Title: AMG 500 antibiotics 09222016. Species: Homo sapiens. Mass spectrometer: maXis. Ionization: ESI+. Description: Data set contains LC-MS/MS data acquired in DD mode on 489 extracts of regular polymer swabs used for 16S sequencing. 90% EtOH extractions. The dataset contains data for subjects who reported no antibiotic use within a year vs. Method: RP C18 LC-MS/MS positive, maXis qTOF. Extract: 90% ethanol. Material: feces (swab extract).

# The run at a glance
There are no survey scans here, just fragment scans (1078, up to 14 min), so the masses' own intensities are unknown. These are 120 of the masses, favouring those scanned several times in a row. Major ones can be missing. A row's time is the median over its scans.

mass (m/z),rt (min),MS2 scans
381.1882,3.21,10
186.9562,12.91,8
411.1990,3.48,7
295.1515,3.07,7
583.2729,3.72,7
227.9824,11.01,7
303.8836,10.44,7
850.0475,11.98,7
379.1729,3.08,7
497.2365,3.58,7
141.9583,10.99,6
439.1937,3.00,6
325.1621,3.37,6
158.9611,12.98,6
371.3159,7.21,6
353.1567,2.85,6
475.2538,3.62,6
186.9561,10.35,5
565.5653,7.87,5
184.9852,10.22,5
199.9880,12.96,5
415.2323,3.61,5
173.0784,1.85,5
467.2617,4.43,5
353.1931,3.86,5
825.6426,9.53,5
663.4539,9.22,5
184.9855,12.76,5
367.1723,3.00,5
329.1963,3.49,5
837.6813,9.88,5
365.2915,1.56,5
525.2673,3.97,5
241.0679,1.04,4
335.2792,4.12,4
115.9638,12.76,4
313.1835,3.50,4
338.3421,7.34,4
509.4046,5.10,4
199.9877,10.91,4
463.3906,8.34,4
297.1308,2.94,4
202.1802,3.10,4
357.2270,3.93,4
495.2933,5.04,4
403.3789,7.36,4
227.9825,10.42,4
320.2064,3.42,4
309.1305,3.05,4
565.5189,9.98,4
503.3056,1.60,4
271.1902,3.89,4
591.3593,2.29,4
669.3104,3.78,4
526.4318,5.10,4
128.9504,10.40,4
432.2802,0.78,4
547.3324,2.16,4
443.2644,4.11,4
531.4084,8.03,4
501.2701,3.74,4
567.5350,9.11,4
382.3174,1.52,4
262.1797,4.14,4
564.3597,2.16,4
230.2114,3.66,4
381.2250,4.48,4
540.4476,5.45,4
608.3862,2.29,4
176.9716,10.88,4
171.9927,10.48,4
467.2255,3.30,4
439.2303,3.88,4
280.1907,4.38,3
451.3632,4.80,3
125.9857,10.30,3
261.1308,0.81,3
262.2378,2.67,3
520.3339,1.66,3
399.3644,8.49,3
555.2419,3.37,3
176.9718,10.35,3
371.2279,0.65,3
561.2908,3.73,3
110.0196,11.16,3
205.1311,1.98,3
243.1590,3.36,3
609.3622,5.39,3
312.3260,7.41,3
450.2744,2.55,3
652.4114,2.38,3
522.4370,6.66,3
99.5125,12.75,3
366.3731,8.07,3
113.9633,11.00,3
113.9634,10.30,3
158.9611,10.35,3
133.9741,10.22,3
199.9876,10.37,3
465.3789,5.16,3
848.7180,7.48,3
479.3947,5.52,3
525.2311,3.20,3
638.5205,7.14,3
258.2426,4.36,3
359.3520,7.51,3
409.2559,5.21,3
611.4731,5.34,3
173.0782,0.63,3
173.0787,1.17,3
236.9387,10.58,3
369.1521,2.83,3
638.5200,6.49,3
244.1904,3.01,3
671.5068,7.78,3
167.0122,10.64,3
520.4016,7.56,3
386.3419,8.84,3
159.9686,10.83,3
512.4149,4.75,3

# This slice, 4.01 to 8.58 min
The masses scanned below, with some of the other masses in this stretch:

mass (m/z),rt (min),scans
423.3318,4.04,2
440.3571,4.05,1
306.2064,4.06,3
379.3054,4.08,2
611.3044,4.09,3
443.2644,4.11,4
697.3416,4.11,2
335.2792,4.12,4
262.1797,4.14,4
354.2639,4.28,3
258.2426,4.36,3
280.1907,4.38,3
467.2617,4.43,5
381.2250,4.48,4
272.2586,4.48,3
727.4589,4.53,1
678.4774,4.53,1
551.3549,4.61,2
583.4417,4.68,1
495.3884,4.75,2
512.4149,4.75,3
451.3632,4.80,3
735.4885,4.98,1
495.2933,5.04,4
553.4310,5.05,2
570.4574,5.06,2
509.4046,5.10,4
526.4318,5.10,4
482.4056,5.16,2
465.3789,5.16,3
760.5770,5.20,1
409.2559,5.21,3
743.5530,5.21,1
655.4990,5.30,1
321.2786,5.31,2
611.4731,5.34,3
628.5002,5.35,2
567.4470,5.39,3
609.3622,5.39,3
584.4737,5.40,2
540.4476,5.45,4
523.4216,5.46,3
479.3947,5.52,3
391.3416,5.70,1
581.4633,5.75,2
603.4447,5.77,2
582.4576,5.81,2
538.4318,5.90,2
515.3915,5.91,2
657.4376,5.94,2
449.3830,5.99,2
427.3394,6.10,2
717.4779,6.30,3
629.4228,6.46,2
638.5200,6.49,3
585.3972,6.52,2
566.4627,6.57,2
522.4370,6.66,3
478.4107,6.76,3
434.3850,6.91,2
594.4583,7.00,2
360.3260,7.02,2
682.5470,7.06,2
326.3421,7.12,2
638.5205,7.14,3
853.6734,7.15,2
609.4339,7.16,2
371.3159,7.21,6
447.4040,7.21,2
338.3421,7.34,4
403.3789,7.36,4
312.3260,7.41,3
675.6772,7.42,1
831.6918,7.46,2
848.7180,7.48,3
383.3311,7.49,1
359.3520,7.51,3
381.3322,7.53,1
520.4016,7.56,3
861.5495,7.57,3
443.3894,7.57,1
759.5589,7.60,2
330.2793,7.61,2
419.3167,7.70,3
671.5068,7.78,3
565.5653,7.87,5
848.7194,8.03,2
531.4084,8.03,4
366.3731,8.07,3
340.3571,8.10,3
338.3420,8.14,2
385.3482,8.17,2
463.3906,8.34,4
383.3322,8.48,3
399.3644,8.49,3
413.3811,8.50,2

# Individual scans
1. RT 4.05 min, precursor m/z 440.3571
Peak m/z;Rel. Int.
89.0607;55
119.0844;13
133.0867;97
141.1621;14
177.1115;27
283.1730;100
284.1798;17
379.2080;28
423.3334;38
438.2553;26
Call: Likely formula C22H46O7 ([M+NH4]+, ion C22H50NO7+). (p = 0.95). Likely class: Organooxygen compounds.
Assigned peaks:
  423.3334 = C22H47O7+ (NH3 lost)
  283.1730 = C12H27O7+
  177.1115 = C8H17O4+
  133.0867 = C6H13O3+
  119.0844 = C9H11+
  89.0607 = C4H9O2+
Candidates for C22H46O7 [M+NH4]+, with the chance of each:
  CCCCCCCCCCOCCOCCOCCOCCOCCOCCO: 18%
  CCCCCCCC(C)COCCOCCOCCOCCOCCOCCO: 4%
  not listed: 78%

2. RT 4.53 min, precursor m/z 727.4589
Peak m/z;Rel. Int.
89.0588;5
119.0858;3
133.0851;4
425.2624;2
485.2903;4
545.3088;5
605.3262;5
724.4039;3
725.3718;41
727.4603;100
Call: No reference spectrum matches. No confident formula. Low-mass fragments fit 119.0858 C9H11+, 89.0588 C4H9O2+.

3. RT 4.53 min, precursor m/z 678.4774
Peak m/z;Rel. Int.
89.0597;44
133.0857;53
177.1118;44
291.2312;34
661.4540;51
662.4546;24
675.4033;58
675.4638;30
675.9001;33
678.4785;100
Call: Best ion formula, uncertain: C35H68NO11+. (p = 0.83). Likely class: Phenol ethers.
Assigned peaks:
  678.4785 = C35H68NO11+ (precursor)
  661.4540 = C35H65O11+ (NH3 lost)
  291.2312 = C19H31O2+
  177.1118 = C8H17O4+
  133.0857 = C6H13O3+
  89.0597 = C4H9O2+

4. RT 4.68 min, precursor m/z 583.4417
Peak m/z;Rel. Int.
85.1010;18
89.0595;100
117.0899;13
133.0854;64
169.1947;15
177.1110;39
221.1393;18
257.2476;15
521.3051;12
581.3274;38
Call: Polidocanol, CCCCCCCCCCCCOCCOCCOCCOCCOCCOCCOCCOCCOCCO or a close isomer (C30H62O10, [M+H]+). (p = 0.92). Likely class: Organooxygen compounds.
Assigned peaks:
  257.2476 = C16H33O2+
  221.1393 = C10H21O5+
  177.1110 = C8H17O4+
  169.1947 = C12H25+
  133.0854 = C6H13O3+
  117.0899 = C6H13O2+
  89.0595 = C4H9O2+
  85.1010 = C6H13+
Candidates for C30H62O10 [M+H]+, with the chance of each:
  Polidocanol, CCCCCCCCCCCCOCCOCCOCCOCCOCCOCCOCCOCCOCCO: 48%
  not listed: 52%

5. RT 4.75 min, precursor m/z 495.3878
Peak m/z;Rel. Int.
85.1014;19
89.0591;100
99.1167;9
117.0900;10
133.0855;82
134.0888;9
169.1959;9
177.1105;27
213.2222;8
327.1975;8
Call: Likely formula C26H54O8 ([M+H]+, ion C26H55O8+). (p = 0.95). Likely class: Organooxygen compounds.
Assigned peaks:
  213.2222 = C14H29O+
  169.1959 = C12H25+
  133.0855 = C6H13O3+
  117.0900 = C6H13O2+
  99.1167 = C7H15+
  89.0591 = C4H9O2+
  85.1014 = C6H13+
Candidates for C26H54O8 [M+H]+, with the chance of each:
  Dodecylheptaglycol, CCCCCCCCCCCCOCCOCCOCCOCCOCCOCCOCCO: 48%
  not listed: 52%

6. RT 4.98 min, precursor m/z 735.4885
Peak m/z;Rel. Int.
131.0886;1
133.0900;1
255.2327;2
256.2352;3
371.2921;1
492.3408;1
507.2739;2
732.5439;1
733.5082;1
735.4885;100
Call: Composition C36H72NaO13+; not identified further. This ion alone may not settle the call.

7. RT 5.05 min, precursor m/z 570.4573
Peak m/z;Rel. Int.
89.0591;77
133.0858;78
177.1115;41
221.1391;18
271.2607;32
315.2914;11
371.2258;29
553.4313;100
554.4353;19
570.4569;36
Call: Likely formula C29H60O9 ([M+NH4]+, ion C29H64NO9+). (p = 0.96). Likely class: Organooxygen compounds.
Assigned peaks:
  570.4569 = C29H64NO9+ (precursor)
  553.4313 = C29H61O9+ (NH3 lost)
  371.2258 = C16H35O9+
  221.1391 = C10H21O5+
  177.1115 = C8H17O4+
  133.0858 = C6H13O3+
  89.0591 = C4H9O2+
Candidates for C29H60O9 [M+NH4]+, with the chance of each:
  CCCCCCCCCCCCCOCCOCCOCCOCCOCCOCCOCCOCCO: 33%
  CC(C)CCCCCCCCCCOCCOCCOCCOCCOCCOCCOCCOCCO: 7%
  not listed: 60%

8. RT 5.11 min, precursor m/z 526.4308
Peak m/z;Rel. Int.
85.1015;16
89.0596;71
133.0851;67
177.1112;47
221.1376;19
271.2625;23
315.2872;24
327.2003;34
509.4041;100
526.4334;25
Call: Likely formula C27H56O8 ([M+NH4]+, ion C27H60NO8+). (p = 0.90). Likely class: Organooxygen compounds.
Assigned peaks:
  526.4334 = C27H60NO8+ (precursor)
  509.4041 = C27H57O8+ (NH3 lost)
  327.2003 = C14H31O8+
  271.2625 = C17H35O2+
  85.1015 = C6H13+
Candidates for C27H56O8 [M+NH4]+, with the chance of each:
  CCCCCCCCCCCCCOCCOCCOCCOCCOCCOCCOCCO: 23%
  CC(C)CCCCCCCCCCOCCOCCOCCOCCOCCOCCOCCO: 16%
  not listed: 61%

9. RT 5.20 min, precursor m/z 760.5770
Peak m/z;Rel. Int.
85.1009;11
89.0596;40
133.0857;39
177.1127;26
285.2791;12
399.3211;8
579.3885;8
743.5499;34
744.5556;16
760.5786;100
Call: Likely formula C38H78O13 ([M+NH4]+, ion C38H82NO13+). (p = 0.90). Likely class: Organooxygen compounds.
Assigned peaks:
  760.5786 = C38H82NO13+ (precursor)
  743.5499 = C38H79O13+ (NH3 lost)
  285.2791 = C18H37O2+
  177.1127 = C8H17O4+
  133.0857 = C6H13O3+
  89.0596 = C4H9O2+
  85.1009 = C6H13+
Candidates for C38H78O13 [M+NH4]+, with the chance of each:
  CCCCCCCCCCCCCCOCCOCCOCCOCCOCCOCCOCCOCCOCCOCCOCCOCCO: 25%
  not listed: 75%

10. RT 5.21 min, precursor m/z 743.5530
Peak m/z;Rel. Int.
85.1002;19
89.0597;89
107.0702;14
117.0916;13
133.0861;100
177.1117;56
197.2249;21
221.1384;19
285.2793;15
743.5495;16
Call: Appears at about the same time as scan 9, and together they fit one molecule, C38H78O13, as [M+NH4]+ there and [M+H]+ here. So this ion is probably C38H79O13+.
Assigned peaks:
  743.5495 = C38H79O13+ (precursor)
  285.2793 = C18H37O2+
  221.1384 = C10H21O5+
  197.2249 = C14H29+
  177.1117 = C8H17O4+
  133.0861 = C6H13O3+
  117.0916 = C6H13O2+
  107.0702 = C4H11O3+
  89.0597 = C4H9O2+
  85.1002 = C6H13+
Candidates for C38H78O13 [M+H]+, with the chance of each:
  CCCCCCCCCCCCCCOCCOCCOCCOCCOCCOCCOCCOCCOCCOCCOCCOCCO: 46%
  not listed: 54%

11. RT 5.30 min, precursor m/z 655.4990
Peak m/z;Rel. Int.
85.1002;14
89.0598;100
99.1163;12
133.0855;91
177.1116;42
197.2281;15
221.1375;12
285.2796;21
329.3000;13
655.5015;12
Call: Likely formula C34H70O11 ([M+H]+, ion C34H71O11+). (p = 0.94). Likely class: Organooxygen compounds.
Assigned peaks:
  655.5015 = C34H71O11+ (precursor)
  285.2796 = C18H37O2+
  221.1375 = C10H21O5+
  177.1116 = C8H17O4+
  133.0855 = C6H13O3+
  99.1163 = C7H15+
  89.0598 = C4H9O2+
  85.1002 = C6H13+
Candidates for C34H70O11 [M+H]+, with the chance of each:
  CCCCCCCCCCCCCCOCCOCCOCCOCCOCCOCCOCCOCCOCCOCCO: 47%
  not listed: 53%

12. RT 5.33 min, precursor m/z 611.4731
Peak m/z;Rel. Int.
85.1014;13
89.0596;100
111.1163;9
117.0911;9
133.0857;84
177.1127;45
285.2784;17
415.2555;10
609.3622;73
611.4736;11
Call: [M+H]+ of C32H66O10; a weak lead is CCCCCCCCCCCCCCOCCOCCOCCOCCOCCOCCOCCOCCOCCO or something close to it. (p = 0.51). Likely class: Organooxygen compounds.
Assigned peaks:
  611.4736 = C32H67O10+ (precursor)
  415.2555 = C18H39O10+
  285.2784 = C18H37O2+
  177.1127 = C8H17O4+
  133.0857 = C6H13O3+
  117.0911 = C6H13O2+
  111.1163 = C8H15+
  89.0596 = C4H9O2+
  85.1014 = C6H13+
Candidates for C32H66O10 [M+H]+, with the chance of each:
  CCCCCCCCCCCCCCOCCOCCOCCOCCOCCOCCOCCOCCOCCO: 40%
  not listed: 60%

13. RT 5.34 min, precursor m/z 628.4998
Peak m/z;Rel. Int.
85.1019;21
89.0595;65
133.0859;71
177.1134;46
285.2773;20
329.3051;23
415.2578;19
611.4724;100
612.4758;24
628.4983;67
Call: Elutes with scan 12, and the two masses fit one molecule, C32H66O10, as [M+H]+ there and [M+NH4]+ here. So this ion is probably C32H70NO10+.
Assigned peaks:
  628.4983 = C32H70NO10+ (precursor)
  611.4724 = C32H67O10+ (NH3 lost)
  329.3051 = C20H41O3+
  285.2773 = C18H37O2+
  133.0859 = C6H13O3+
  89.0595 = C4H9O2+
  85.1019 = C6H13+
Candidates for C32H66O10 [M+NH4]+, with the chance of each:
  CCCCCCCCCCCCCCOCCOCCOCCOCCOCCOCCOCCOCCOCCO: 47%
  not listed: 53%

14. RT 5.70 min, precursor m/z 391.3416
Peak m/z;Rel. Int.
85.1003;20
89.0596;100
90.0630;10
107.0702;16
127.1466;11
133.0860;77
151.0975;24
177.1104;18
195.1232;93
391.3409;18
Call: Likely formula C22H46O5 ([M+H]+, ion C22H47O5+). (p = 0.98). Likely class: Organooxygen compounds.
Assigned peaks:
  391.3409 = C22H47O5+ (precursor)
  195.1232 = C8H19O5+
  107.0702 = C4H11O3+
  85.1003 = C6H13+
Candidates for C22H46O5 [M+H]+, with the chance of each:
  2-[2-[2-(2-tetradecoxyethoxy)ethoxy]ethoxy]ethanol, CCCCCCCCCCCCCCOCCOCCOCCOCCO: 48%
  not listed: 52%

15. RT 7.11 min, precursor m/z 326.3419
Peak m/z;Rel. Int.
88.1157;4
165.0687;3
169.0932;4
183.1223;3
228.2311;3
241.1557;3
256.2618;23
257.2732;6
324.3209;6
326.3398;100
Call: Likely amylamine-C16:0, CCCCCCCCCCCCCCCC(=O)NCCCCC or a close isomer (C21H43NO, [M+H]+).

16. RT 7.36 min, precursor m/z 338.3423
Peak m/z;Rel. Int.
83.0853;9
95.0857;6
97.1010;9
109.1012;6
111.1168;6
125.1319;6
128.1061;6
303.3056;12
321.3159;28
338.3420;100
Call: C22H43NO, seen as [M+H]+: FA 22:1 amide. (fatty acid amide).
Assigned peaks:
  338.3420 = C22H44NO+ (precursor)
  321.3159 = C22H41O+ (NH3 lost)
  303.3056 = C22H39+ (H2O + NH3 lost)
  128.1061 = C7H14NO+
  125.1319 = C9H17+
  111.1168 = C8H15+
  109.1012 = C8H13+
  97.1010 = C7H13+
  95.0857 = C7H11+
  83.0853 = C6H11+

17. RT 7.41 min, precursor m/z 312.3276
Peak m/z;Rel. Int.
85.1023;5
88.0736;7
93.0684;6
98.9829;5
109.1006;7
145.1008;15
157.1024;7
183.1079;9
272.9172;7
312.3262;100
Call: Best ion formula, uncertain: C20H42NO+. This scan alone may not settle the call.

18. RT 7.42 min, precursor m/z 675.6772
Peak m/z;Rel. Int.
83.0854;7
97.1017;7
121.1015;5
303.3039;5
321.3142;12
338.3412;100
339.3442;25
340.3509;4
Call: Appears at about the same time as scan 16, and the two masses fit one molecule, C22H43NO, as [M+H]+ there and [2M+H]+ here. That would make the ion C44H87N2O2+.
Assigned peaks:
  338.3412 = C22H44NO+
  321.3142 = C22H41O+
  303.3039 = C22H39+
  121.1015 = C9H13+
  97.1017 = C7H13+
  83.0854 = C6H11+

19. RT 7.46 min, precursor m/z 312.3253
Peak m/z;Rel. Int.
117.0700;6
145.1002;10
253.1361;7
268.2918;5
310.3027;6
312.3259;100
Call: Best ion formula, uncertain: C20H42NO+. This scan alone may not settle the call.

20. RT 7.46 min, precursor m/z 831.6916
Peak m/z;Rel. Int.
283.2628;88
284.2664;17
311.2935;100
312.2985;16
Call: Composition C48H95O10+; not identified further. This ion alone may not settle the call. (p = 0.92).
Assigned peaks:
  311.2935 = C20H39O2+
  283.2628 = C18H35O2+

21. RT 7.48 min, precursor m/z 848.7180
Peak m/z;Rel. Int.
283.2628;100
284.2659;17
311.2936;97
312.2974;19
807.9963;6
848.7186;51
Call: [M+NH4]+ of C48H94O10; a weak lead is CCCCCCCCCCCCCCCCCC(=O)OCCOCCOCCOCCOCCOCCOCCOC(=O)CCCCCCCCCCCCCCC or something close to it. (p = 0.53). Likely class: Glycerolipids.
Assigned peaks:
  848.7186 = C48H98NO10+ (precursor)
  311.2936 = C20H39O2+
  283.2628 = C18H35O2+
Candidates for C48H94O10 [M+NH4]+, with the chance of each:
  CCCCCCCCCCCCCCCCCC(=O)OCCOCCOCCOCCOCCOCCOCCOC(=O)CCCCCCCCCCCCCCC: 46%
  not listed: 54%

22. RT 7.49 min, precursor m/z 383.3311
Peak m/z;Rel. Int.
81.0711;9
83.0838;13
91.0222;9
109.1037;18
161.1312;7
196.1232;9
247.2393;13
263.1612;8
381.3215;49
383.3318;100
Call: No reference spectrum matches. No confident formula.

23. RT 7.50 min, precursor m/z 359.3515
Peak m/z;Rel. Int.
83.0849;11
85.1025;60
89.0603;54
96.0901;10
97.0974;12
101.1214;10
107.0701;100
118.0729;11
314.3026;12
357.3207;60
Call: Composition C22H47O3+; not identified further. This scan alone may not settle the call.

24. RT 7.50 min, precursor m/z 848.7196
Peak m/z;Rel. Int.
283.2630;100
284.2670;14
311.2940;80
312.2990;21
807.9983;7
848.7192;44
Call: [M+NH4]+ of C48H94O10; a weak lead is CCCCCCCCCCCCCCCCCC(=O)OCCOCCOCCOCCOCCOCCOCCOC(=O)CCCCCCCCCCCCCCC or something close to it. (p = 0.53). Likely class: Glycerolipids.
Assigned peaks:
  848.7192 = C48H98NO10+ (precursor)
  311.2940 = C20H39O2+
  283.2630 = C18H35O2+
Candidates for C48H94O10 [M+NH4]+, with the chance of each:
  CCCCCCCCCCCCCCCCCC(=O)OCCOCCOCCOCCOCCOCCOCCOC(=O)CCCCCCCCCCCCCCC: 46%
  not listed: 54%

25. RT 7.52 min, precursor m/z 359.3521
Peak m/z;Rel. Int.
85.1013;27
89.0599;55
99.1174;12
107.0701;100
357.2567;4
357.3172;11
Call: Likely formula C22H46O3 ([M+H]+, ion C22H47O3+). (p = 0.97).
Assigned peaks:
  107.0701 = C4H11O3+
  99.1174 = C7H15+
  85.1013 = C6H13+
Candidates for C22H46O3 [M+H]+, with the chance of each:
  2-(2-octadecoxyethoxy)ethanol, CCCCCCCCCCCCCCCCCCOCCOCCO: 42%
  2-[2-(16-methylheptadecoxy)ethoxy]ethanol, CC(C)CCCCCCCCCCCCCCCOCCOCCO: 6%
  not listed: 52%

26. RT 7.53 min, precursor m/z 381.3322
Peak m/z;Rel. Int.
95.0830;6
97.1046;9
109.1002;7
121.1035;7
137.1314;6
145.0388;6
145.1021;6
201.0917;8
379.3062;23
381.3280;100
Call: Comes out with scan 25, and the two masses fit one molecule, C22H46O3, as [M+H]+ there and [M+Na]+ here. From this scan alone: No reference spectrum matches. No confident formula. Low-mass fragments fit 145.1021 C11H13+.

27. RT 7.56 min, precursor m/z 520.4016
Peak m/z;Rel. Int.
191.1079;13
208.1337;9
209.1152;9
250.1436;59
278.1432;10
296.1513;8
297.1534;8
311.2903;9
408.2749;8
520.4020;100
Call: Best ion formula, uncertain: C31H54NO5+. This scan alone may not settle the call. (p = 0.76).
Assigned peaks:
  520.4020 = C31H54NO5+ (precursor)
  408.2749 = C23H38NO5+
  250.1436 = C14H20NO3+
  208.1337 = C12H18NO2+

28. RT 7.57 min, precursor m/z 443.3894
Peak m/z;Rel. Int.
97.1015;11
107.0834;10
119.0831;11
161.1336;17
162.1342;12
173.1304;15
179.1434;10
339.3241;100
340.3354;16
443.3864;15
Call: Composition C30H51O2+; not identified further. (p = 0.95).
Assigned peaks:
  443.3864 = C30H51O2+ (precursor)
  339.3241 = C22H43O2+
  179.1434 = C12H19O+
  97.1015 = C7H13+

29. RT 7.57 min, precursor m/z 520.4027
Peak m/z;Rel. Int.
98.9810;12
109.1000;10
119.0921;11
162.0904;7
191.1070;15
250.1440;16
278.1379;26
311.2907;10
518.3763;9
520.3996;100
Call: Best ion formula, uncertain: C31H54NO5+. This scan alone may not settle the call.

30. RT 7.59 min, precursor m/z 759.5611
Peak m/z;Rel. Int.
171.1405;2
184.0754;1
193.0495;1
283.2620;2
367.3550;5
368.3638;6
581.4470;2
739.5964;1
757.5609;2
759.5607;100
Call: Best ion formula, uncertain: C40H80NaO11+. This ion alone may not settle the call.

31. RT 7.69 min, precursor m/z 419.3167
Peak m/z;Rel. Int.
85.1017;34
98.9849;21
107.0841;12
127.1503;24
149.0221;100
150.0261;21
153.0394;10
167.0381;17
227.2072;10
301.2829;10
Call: Likely formula C26H42O4 ([M+H]+, ion C26H43O4+).

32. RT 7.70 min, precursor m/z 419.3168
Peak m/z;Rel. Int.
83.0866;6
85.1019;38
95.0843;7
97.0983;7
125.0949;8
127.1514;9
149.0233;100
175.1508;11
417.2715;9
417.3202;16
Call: Likely formula C26H42O4 ([M+H]+, ion C26H43O4+). (p = 0.82). Likely class: Benzene and substituted derivatives. This scan alone may not settle the call.
Assigned peaks:
  149.0233 = C8H5O3+
  85.1019 = C6H13+
Candidates for C26H42O4 [M+H]+, with the chance of each:
  Diisononyl phthalate, CC(C)CCCCCCOC(=O)c1ccccc1C(=O)OCCCCCCC(C)C: 26%
  Octyl decyl phthalate, CCCCCCCCCCOC(=O)c1ccccc1C(=O)OCCCCCCCC: 4%
  2-O-butan-2-yl 1-O-tetradecyl benzene-1,2-dicarboxylate, CCCCCCCCCCCCCCOC(=O)c1ccccc1C(=O)OC(C)CC: 4%
  not listed: 66%

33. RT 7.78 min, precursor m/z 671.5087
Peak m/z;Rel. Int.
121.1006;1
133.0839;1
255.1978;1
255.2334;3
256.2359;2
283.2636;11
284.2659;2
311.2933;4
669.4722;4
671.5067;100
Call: Best ion formula, uncertain: C38H71O9+. (p = 0.60).
Assigned peaks:
  671.5067 = C38H71O9+ (precursor)
  311.2933 = C20H39O2+
  283.2636 = C18H35O2+
  255.2334 = C16H31O2+
  121.1006 = C9H13+
Candidates for C38H70O9 [M+H]+, with the chance of each:
  CCCCCCCCCCCCCCCC(=O)C(O)(CO)C(=O)OC(=O)C(O)(CO)C(=O)CCCCCCCCCCCCCCC: 14%
  not listed: 86%

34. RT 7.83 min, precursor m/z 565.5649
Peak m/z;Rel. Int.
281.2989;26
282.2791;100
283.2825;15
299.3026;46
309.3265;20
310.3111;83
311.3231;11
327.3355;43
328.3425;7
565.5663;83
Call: Likely N-[2-(hexadecanoylamino)ethyl]octadecanamide, CCCCCCCCCCCCCCCCCC(=O)NCCNC(=O)CCCCCCCCCCCCCCC or a close isomer (C36H72N2O2, [M+H]+). (p = 0.71).
Assigned peaks:
  565.5663 = C36H73N2O2+ (precursor)
  327.3355 = C20H43N2O+
  310.3111 = C20H40NO+
  309.3265 = C20H41N2+
  282.2791 = C18H36NO+

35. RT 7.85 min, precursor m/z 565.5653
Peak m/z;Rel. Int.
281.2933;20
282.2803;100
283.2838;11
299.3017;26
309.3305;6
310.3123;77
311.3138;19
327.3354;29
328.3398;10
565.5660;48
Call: Likely N-[2-(hexadecanoylamino)ethyl]octadecanamide, CCCCCCCCCCCCCCCCCC(=O)NCCNC(=O)CCCCCCCCCCCCCCC or a close isomer (C36H72N2O2, [M+H]+). (p = 0.72). Likely class: Fatty Acyls. This scan alone may not settle the call.
Assigned peaks:
  565.5660 = C36H73N2O2+ (precursor)
  327.3354 = C20H43N2O+
  282.2803 = C18H36NO+
  281.2933 = C18H37N2+

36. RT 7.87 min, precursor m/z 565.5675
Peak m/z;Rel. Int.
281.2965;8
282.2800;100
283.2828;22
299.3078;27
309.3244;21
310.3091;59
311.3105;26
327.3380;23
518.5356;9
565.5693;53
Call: Likely formula C36H72N2O2 ([M+H]+, ion C36H73N2O2+). (p = 0.75).
Assigned peaks:
  565.5693 = C36H73N2O2+ (precursor)
  327.3380 = C20H43N2O+
  310.3091 = C20H40NO+
  309.3244 = C20H41N2+
  282.2800 = C18H36NO+
  281.2965 = C18H37N2+
Candidates for C36H72N2O2 [M+H]+, with the chance of each:
  N-[2-(hexadecanoylamino)ethyl]octadecanamide, CCCCCCCCCCCCCCCCCC(=O)NCCNC(=O)CCCCCCCCCCCCCCC: 29%
  N-[4-(hexadecanoylamino)butyl]hexadecanamide, CCCCCCCCCCCCCCCC(=O)NCCCCNC(=O)CCCCCCCCCCCCCCC: 16%
  not listed: 55%

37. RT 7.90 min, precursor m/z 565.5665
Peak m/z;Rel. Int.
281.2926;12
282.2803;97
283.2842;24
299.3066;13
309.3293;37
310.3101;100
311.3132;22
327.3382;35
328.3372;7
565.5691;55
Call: Likely N-[2-(hexadecanoylamino)ethyl]octadecanamide, CCCCCCCCCCCCCCCCCC(=O)NCCNC(=O)CCCCCCCCCCCCCCC or a close isomer (C36H72N2O2, [M+H]+). (p = 0.72).
Assigned peaks:
  565.5691 = C36H73N2O2+ (precursor)
  327.3382 = C20H43N2O+
  310.3101 = C20H40NO+
  299.3066 = C18H39N2O+
  282.2803 = C18H36NO+

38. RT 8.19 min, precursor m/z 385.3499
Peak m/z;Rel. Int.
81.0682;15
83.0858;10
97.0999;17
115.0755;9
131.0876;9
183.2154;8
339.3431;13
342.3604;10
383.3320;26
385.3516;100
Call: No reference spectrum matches. No confident formula. Neutral losses: CH2O2 to 339.3431. Low-mass fragments fit 83.0858 C6H11+.

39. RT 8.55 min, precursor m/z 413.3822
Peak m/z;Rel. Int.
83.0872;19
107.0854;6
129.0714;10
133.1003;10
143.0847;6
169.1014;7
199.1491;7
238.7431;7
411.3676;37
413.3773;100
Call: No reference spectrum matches. No confident formula. Low-mass fragments fit 169.1014 C13H13+, 143.0847 C11H11+, 133.1003 C10H13+, 107.0854 C8H11+.

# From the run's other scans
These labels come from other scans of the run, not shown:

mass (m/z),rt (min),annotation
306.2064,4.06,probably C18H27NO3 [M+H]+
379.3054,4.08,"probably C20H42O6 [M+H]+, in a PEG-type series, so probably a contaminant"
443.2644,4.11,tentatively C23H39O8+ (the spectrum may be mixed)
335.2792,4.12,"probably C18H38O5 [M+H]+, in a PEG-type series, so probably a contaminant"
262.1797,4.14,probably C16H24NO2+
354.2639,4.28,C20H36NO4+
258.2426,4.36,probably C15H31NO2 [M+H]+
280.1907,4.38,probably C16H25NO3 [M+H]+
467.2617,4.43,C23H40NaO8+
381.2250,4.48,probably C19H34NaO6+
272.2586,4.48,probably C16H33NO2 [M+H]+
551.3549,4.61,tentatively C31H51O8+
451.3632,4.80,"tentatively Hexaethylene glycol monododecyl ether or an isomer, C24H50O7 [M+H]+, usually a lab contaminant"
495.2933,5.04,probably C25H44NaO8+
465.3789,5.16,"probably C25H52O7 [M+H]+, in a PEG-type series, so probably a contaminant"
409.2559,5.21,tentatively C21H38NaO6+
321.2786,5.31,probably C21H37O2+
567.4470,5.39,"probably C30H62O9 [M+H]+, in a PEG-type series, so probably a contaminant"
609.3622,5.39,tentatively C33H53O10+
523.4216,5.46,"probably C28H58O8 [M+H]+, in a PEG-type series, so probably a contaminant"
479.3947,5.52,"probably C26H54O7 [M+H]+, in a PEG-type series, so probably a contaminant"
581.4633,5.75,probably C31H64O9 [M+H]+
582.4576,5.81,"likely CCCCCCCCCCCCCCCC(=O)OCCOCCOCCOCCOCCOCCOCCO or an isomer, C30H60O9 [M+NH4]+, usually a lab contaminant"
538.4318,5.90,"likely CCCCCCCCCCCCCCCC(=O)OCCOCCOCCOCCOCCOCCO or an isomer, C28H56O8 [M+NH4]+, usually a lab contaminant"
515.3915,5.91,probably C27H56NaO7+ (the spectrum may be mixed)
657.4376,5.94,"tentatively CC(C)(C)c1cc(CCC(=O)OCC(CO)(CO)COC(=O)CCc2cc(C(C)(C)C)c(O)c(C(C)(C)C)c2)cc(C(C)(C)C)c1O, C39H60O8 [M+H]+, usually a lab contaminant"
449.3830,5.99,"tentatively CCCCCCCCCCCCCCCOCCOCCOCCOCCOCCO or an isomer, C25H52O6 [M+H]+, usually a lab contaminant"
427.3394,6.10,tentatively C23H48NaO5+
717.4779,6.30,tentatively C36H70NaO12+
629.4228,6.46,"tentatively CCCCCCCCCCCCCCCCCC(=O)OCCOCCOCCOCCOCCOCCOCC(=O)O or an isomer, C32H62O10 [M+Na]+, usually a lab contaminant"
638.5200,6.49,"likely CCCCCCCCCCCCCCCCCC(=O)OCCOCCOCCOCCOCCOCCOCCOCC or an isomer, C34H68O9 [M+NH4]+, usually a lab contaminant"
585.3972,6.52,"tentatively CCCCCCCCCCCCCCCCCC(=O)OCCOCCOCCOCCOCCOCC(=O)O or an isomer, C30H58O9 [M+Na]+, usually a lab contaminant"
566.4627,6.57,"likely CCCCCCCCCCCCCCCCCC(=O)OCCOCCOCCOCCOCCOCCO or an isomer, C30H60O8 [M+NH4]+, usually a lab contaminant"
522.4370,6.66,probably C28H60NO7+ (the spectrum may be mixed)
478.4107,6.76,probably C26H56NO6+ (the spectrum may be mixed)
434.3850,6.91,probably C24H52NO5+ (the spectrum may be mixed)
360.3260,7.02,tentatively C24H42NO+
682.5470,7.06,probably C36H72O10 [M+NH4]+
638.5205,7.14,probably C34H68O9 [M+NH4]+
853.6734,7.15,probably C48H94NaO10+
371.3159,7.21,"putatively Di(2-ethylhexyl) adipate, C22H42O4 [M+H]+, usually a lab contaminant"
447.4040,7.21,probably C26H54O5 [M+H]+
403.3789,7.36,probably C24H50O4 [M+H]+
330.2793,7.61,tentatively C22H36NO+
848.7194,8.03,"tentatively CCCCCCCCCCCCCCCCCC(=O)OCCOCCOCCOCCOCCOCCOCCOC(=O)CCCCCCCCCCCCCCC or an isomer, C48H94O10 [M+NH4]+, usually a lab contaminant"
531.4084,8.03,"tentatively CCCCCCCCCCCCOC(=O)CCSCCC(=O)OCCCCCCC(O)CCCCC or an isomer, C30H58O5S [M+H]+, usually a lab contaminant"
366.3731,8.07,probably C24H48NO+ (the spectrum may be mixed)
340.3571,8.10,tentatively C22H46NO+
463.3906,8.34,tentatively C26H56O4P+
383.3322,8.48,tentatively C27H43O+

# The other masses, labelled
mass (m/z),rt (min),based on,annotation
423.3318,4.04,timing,probably [M+H]+ of the molecule that gives 440.3571 (C22H46O7)
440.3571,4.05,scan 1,probably C22H46O7 [M+NH4]+
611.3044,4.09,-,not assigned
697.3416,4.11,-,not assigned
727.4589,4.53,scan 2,not assigned
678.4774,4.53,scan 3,tentatively C35H68NO11+
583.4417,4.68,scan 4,"Polidocanol or an isomer, C30H62O10 [M+H]+, usually a lab contaminant"
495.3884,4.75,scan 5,"probably C26H54O8 [M+H]+, in a PEG-type series, so probably a contaminant"
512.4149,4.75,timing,"probably [M+NH4]+ of the molecule that gives 495.3884 (C26H54O8), in a PEG-type series, so probably a contaminant"
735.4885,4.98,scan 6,probably C36H72NaO13+
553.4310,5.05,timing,"probably [M+H]+ of the molecule that gives 570.4574 (C29H60O9), in a PEG-type series, so probably a contaminant"
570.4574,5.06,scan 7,"probably C29H60O9 [M+NH4]+, in a PEG-type series, so probably a contaminant"
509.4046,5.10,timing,"probably [M+H]+ of the molecule that gives 526.4318 (C27H56O8), in a PEG-type series, so probably a contaminant"
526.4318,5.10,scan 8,"probably C27H56O8 [M+NH4]+, in a PEG-type series, so probably a contaminant"
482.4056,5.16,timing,"probably [M+NH4]+ of the molecule that gives 465.3789 (C25H52O7), in a PEG-type series, so probably a contaminant"
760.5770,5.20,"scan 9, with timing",probably [M+NH4]+ of the molecule that gives 743.5530 (C38H78O13)
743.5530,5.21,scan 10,probably C38H78O13 [M+H]+
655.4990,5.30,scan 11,"probably C34H70O11 [M+H]+, in a PEG-type series, so probably a contaminant"
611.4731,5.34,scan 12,"tentatively CCCCCCCCCCCCCCOCCOCCOCCOCCOCCOCCOCCOCCOCCO or an isomer, C32H66O10 [M+H]+, usually a lab contaminant"
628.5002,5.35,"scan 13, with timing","probably [M+NH4]+ of the molecule that gives 611.4731 (tentatively CCCCCCCCCCCCCCOCCOCCOCCOCCOCCOCCOCCOCCOCCO or an isomer), usually a lab contaminant"
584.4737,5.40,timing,"probably [M+NH4]+ of the molecule that gives 567.4470 (C30H62O9), in a PEG-type series, so probably a contaminant"
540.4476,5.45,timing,"probably [M+NH4]+ of the molecule that gives 523.4216 (C28H58O8), in a PEG-type series, so probably a contaminant"
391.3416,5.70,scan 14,probably C22H46O5 [M+H]+
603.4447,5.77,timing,probably [M+Na]+ of the molecule that gives 581.4633 (C31H64O9)
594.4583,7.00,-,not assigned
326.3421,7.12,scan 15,"likely amylamine-C16:0 or an isomer, C21H43NO [M+H]+, usually a lab contaminant"
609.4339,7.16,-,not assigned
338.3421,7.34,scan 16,"putatively FA 22:1 amide, C22H43NO [M+H]+, usually a lab contaminant"
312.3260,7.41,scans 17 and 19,tentatively C20H42NO+
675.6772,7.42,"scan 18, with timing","probably [2M+H]+ of the molecule that gives 338.3421 (putatively FA 22:1 amide), usually a lab contaminant"
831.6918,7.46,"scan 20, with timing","probably [M+H]+ of the molecule that gives 848.7180 (C48H94O10), usually a lab contaminant"
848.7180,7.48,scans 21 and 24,"tentatively CCCCCCCCCCCCCCCCCC(=O)OCCOCCOCCOCCOCCOCCOCCOC(=O)CCCCCCCCCCCCCCC or an isomer, C48H94O10 [M+NH4]+, usually a lab contaminant"
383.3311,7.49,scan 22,not assigned
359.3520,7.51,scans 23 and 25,probably C22H46O3 [M+H]+
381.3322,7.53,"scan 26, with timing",probably [M+Na]+ of the molecule that gives 359.3520 (C22H46O3)
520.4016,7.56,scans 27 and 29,tentatively C31H54NO5+
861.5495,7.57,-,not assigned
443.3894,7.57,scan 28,C30H51O2+
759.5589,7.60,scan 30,tentatively C40H80NaO11+
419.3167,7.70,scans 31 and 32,probably C26H42O4 [M+H]+
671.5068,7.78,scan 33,tentatively C38H71O9+
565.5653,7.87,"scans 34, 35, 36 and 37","likely N-[2-(hexadecanoylamino)ethyl]octadecanamide or an isomer, C36H72N2O2 [M+H]+, usually a lab contaminant"
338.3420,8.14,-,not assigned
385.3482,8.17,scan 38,not assigned
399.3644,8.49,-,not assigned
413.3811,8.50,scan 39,not assigned

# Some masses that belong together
- At 4.05 min, 2 masses probably come from one molecule, C22H46O7: 440.3571 [M+NH4]+ and 423.3318 [M+H]+.
- At 4.75 min, 2 masses probably come from one molecule, C26H54O8, in a PEG-type series, so probably a contaminant: 495.3884 [M+H]+ and 512.4149 [M+NH4]+.
- At 5.06 min, 2 masses probably come from one molecule, C29H60O9, in a PEG-type series, so probably a contaminant: 570.4574 [M+NH4]+ and 553.4310 [M+H]+.
- At 5.10 min, 2 masses probably come from one molecule, C27H56O8, in a PEG-type series, so probably a contaminant: 526.4318 [M+NH4]+ and 509.4046 [M+H]+.
- At 5.16 min, 2 masses probably come from one molecule, C25H52O7, in a PEG-type series, so probably a contaminant: 465.3789 [M+H]+ and 482.4056 [M+NH4]+.
- At 5.21 min, 2 masses probably come from one molecule, C38H78O13: 743.5530 [M+H]+ and 760.5770 [M+NH4]+.
- At 5.34 min, 2 masses probably come from one molecule, tentatively CCCCCCCCCCCCCCOCCOCCOCCOCCOCCOCCOCCOCCOCCO or an isomer (C32H66O10), usually a lab contaminant: 611.4731 [M+H]+ and 628.5002 [M+NH4]+.
- At 5.39 min, 2 masses probably come from one molecule, C30H62O9, in a PEG-type series, so probably a contaminant: 567.4470 [M+H]+ and 584.4737 [M+NH4]+.
- At 5.46 min, 2 masses probably come from one molecule, C28H58O8, in a PEG-type series, so probably a contaminant: 523.4216 [M+H]+ and 540.4476 [M+NH4]+.
- At 5.75 min, 2 masses probably come from one molecule, C31H64O9: 581.4633 [M+H]+ and 603.4447 [M+Na]+.
- At 7.34 min, 2 masses probably come from one molecule, putatively FA 22:1 amide (C22H43NO), usually a lab contaminant: 338.3421 [M+H]+ and 675.6772 [2M+H]+.
- At 7.48 min, 2 masses probably come from one molecule, tentatively CCCCCCCCCCCCCCCCCC(=O)OCCOCCOCCOCCOCCOCCOCCOC(=O)CCCCCCCCCCCCCCC or an isomer (C48H94O10), usually a lab contaminant: 848.7180 [M+NH4]+ and 831.6918 [M+H]+.
- At 7.51 min, 2 masses probably come from one molecule, C22H46O3: 359.3520 [M+H]+ and 381.3322 [M+Na]+.